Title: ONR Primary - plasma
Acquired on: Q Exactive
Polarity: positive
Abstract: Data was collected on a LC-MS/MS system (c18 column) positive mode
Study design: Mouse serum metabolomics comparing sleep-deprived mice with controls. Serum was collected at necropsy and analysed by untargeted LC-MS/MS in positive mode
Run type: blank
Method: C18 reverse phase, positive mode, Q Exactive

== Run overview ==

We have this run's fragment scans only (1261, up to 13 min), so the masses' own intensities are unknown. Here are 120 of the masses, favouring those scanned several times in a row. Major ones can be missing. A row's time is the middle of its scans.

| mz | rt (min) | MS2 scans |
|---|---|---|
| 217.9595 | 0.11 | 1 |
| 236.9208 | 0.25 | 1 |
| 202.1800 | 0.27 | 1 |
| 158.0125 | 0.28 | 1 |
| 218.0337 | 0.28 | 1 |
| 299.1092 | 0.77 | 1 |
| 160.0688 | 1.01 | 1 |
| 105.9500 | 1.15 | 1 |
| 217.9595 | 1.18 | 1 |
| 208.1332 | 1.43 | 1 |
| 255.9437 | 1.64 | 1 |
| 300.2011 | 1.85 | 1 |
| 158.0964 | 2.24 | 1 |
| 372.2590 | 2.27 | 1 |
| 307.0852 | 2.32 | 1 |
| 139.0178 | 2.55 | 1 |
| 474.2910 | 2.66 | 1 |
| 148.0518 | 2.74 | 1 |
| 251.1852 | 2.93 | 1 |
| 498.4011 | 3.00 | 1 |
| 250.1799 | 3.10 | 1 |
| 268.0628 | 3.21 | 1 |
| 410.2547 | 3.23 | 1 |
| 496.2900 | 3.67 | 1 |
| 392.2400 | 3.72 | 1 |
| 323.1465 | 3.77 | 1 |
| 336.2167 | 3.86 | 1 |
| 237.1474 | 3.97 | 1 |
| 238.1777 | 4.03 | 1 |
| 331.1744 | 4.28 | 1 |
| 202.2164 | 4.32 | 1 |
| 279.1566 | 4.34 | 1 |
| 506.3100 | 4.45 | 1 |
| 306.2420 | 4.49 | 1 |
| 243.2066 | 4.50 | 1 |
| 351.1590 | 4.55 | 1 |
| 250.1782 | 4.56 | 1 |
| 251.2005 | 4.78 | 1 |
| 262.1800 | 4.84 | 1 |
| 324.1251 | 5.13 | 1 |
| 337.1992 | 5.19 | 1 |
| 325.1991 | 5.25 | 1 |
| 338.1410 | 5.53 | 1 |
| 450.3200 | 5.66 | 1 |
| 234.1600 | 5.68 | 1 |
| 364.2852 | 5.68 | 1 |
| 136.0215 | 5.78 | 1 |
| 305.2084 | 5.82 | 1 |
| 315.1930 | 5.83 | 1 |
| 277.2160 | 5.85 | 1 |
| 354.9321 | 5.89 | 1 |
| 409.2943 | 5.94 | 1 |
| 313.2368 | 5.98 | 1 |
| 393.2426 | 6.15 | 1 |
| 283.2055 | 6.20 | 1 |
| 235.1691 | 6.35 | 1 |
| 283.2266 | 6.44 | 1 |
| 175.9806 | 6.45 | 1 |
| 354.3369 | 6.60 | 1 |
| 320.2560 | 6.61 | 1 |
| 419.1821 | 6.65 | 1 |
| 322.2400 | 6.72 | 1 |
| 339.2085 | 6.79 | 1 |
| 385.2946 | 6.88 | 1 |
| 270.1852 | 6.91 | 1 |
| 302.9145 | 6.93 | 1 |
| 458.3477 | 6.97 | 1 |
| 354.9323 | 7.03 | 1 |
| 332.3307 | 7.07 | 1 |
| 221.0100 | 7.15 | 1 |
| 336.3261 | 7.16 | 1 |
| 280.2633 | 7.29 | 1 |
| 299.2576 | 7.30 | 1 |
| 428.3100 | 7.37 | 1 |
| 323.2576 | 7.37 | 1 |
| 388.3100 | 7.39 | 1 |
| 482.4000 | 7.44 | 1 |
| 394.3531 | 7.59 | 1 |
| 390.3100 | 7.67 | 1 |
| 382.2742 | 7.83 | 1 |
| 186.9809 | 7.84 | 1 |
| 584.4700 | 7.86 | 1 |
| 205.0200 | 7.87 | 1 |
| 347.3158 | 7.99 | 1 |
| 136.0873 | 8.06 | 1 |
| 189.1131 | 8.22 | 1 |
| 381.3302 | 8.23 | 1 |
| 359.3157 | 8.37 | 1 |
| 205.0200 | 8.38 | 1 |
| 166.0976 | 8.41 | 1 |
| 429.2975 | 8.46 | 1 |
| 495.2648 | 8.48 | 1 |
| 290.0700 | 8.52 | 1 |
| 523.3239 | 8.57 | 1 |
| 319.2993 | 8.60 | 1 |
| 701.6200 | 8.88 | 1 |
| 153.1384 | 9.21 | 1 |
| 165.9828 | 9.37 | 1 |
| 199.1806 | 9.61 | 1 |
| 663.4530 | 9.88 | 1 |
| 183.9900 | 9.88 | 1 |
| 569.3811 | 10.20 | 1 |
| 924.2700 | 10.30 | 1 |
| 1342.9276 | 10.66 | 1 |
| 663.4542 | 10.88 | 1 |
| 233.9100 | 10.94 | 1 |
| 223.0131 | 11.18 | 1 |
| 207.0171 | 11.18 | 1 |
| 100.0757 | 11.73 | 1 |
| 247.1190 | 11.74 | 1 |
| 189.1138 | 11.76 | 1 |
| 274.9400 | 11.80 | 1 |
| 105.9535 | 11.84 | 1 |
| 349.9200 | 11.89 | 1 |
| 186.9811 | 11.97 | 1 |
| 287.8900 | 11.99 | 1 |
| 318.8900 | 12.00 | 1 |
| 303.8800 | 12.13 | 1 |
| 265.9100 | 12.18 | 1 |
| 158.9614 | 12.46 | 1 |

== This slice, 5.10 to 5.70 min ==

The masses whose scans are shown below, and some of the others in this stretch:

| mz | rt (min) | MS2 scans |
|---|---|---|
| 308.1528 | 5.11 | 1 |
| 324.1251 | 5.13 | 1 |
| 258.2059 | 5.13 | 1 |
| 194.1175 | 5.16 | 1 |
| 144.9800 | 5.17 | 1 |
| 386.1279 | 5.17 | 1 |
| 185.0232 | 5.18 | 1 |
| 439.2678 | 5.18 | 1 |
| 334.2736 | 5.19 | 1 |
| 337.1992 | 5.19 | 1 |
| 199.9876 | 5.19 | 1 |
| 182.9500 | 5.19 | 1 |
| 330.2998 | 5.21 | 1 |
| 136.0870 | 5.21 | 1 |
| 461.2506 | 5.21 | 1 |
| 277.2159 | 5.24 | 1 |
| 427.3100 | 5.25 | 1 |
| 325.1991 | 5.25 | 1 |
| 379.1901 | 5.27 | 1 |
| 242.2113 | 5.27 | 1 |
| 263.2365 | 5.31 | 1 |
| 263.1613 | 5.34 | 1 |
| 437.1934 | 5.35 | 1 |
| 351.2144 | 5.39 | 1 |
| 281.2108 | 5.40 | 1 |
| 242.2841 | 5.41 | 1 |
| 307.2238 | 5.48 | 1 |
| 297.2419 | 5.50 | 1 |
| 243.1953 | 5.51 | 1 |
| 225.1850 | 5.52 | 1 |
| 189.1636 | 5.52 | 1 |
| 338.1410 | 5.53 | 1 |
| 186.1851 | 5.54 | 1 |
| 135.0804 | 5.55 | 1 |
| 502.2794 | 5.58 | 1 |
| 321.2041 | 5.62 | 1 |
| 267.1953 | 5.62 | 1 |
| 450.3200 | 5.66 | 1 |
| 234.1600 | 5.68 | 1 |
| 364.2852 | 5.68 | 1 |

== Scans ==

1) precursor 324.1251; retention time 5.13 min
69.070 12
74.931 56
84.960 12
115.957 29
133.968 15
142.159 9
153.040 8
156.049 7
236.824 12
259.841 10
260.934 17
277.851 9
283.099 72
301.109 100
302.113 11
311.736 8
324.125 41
Low-mass fragments fit 69.070 C5H9+.

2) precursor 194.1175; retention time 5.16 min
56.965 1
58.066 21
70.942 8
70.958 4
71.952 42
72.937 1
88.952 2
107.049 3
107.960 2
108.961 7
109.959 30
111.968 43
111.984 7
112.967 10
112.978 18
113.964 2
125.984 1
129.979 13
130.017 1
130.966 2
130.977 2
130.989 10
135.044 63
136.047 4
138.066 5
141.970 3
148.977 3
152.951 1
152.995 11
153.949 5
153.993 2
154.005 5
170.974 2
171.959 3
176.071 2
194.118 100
Neutral losses: C3H9N to 135.044. The ion is C11H16NO2+.

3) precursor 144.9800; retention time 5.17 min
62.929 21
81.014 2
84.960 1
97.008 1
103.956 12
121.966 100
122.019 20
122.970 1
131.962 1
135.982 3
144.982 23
Reads as inorganic or metal-containing ion. (p = 0.80)

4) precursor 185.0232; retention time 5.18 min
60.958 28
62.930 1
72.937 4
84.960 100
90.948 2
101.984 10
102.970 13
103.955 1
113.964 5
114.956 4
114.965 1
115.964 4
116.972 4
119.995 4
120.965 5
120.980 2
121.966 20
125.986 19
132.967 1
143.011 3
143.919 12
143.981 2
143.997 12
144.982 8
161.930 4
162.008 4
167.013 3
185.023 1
Reads as inorganic or metal-containing ion. (p = 0.80)

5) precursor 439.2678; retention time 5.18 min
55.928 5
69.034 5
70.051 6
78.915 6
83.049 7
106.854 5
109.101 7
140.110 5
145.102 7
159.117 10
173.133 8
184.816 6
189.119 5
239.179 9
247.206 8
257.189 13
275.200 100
Tentative composition C24H39O7+. This scan alone may not settle the call. (p = 0.75)

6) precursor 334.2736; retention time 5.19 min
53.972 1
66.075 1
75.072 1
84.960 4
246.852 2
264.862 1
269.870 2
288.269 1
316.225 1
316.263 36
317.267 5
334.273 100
Neutral losses: H2O to 316.263. Tentative formulas, best first: C21H36NO2+ 0.94. If right, neutral C21H35NO2, [M+H]+.

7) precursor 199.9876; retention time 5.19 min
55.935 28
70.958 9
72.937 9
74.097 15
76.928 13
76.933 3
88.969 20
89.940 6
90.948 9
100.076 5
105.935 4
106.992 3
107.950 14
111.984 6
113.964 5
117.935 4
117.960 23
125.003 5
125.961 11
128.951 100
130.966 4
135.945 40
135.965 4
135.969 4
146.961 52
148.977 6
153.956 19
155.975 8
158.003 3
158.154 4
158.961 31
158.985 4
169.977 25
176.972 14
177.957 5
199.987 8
Reads as inorganic or metal-containing ion. (p = 0.80)

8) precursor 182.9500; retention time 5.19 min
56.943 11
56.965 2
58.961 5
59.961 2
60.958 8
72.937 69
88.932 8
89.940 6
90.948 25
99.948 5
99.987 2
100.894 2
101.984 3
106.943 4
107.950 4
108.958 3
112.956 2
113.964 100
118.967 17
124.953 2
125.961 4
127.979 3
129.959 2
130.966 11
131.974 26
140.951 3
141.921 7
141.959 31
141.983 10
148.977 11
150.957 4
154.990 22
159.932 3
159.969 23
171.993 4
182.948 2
Reads as inorganic or metal-containing ion. (p = 0.80)

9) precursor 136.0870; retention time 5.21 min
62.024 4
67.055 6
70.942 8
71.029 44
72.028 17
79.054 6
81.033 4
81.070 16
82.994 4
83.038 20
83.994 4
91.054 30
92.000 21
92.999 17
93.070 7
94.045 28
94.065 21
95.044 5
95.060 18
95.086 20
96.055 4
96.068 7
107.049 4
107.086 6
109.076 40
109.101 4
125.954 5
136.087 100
Neutral losses: HCN to 109.076. The ion is C7H10N3+.

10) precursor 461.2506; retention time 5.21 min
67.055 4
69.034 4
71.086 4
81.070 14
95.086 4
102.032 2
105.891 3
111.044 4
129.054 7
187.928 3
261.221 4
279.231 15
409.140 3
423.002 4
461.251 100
Tentative composition C24H38NaO7+. Another ion of the same compound would help confirm this. (p = 0.70)

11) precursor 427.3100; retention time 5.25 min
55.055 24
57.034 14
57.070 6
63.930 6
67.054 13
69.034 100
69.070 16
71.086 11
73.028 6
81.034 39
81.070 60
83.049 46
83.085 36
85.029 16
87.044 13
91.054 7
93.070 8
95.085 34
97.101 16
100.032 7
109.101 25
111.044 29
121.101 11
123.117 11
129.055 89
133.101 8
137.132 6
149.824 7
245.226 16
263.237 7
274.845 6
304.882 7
Low-mass fragments fit 129.055 C6H9O3+, 83.049 C5H7O+, 81.070 C6H9+, 81.034 C5H5O+, 69.034 C4H5O+.

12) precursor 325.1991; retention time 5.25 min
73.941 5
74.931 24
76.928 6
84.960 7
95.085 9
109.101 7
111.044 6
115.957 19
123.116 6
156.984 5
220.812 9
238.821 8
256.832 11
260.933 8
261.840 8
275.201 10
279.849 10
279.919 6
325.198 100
Low-mass fragments fit 109.101 C8H13+, 95.085 C7H11+.

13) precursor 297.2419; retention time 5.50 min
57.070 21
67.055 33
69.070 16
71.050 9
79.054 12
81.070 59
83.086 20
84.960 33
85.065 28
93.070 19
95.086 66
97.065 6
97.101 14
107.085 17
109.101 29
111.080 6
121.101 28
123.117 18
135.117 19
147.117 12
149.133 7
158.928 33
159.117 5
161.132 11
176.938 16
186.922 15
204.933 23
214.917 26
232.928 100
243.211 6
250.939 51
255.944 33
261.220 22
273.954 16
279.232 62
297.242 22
Neutral losses: H2O to 279.232, 2 H2O to 261.220. The ion is C18H33O3+. (p = 0.97)

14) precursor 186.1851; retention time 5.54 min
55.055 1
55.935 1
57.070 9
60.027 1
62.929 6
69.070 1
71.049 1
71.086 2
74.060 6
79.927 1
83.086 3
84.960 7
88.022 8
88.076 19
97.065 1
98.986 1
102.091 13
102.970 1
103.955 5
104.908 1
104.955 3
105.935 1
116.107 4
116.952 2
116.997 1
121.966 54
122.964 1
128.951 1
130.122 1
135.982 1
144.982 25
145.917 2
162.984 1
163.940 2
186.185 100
The ion is C11H24NO+.

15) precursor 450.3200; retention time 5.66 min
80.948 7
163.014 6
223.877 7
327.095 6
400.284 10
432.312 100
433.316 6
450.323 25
Tentative composition C26H44NO5+. This scan alone may not settle the call. (p = 0.77)

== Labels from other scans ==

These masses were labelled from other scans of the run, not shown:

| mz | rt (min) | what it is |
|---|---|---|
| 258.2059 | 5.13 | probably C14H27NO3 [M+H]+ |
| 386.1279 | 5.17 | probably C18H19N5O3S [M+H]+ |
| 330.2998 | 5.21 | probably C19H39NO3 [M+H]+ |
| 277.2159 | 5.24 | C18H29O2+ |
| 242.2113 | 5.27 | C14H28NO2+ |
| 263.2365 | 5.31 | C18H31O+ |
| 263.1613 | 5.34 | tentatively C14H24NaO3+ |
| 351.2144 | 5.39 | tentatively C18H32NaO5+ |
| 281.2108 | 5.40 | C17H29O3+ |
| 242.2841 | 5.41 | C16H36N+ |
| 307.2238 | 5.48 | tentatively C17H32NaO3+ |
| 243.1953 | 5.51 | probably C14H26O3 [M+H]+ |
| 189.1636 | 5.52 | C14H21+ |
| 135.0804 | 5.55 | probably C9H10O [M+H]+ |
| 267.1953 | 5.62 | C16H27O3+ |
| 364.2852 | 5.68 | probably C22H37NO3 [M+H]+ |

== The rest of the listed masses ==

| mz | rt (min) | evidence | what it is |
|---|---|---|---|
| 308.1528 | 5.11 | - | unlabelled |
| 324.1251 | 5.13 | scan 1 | unlabelled |
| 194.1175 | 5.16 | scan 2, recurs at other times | probably C11H16NO2+ (perhaps background, or a peak's tail) |
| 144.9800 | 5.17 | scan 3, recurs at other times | probably an inorganic or metal-containing ion (perhaps background, or a peak's tail) |
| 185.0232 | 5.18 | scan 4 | probably an inorganic or metal-containing ion |
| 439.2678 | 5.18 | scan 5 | tentatively C24H39O7+ |
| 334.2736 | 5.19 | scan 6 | unlabelled |
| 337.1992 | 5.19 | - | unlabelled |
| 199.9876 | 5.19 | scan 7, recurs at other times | probably an inorganic or metal-containing ion (perhaps background, or a peak's tail) |
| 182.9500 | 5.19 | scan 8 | probably an inorganic or metal-containing ion |
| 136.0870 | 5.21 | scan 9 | probably C7H10N3+ |
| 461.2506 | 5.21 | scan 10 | tentatively C24H38NaO7+ |
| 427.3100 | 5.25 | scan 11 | unlabelled |
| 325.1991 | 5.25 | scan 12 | unlabelled |
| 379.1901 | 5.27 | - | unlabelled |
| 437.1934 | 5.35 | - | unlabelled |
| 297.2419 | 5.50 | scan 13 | C18H33O3+ |
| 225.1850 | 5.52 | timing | probably [M+H-H2O]+ of the molecule that gives 243.1953 (C14H26O3) |
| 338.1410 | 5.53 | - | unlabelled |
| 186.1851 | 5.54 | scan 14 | probably C11H24NO+ |
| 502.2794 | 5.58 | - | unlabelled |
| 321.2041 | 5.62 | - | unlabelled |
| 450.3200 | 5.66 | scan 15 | tentatively C26H44NO5+ |
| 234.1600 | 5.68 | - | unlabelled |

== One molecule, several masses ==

- At 5.51 min, 2 masses probably come from one molecule, C14H26O3: 243.1953 [M+H]+ and 225.1850 [M+H-H2O]+.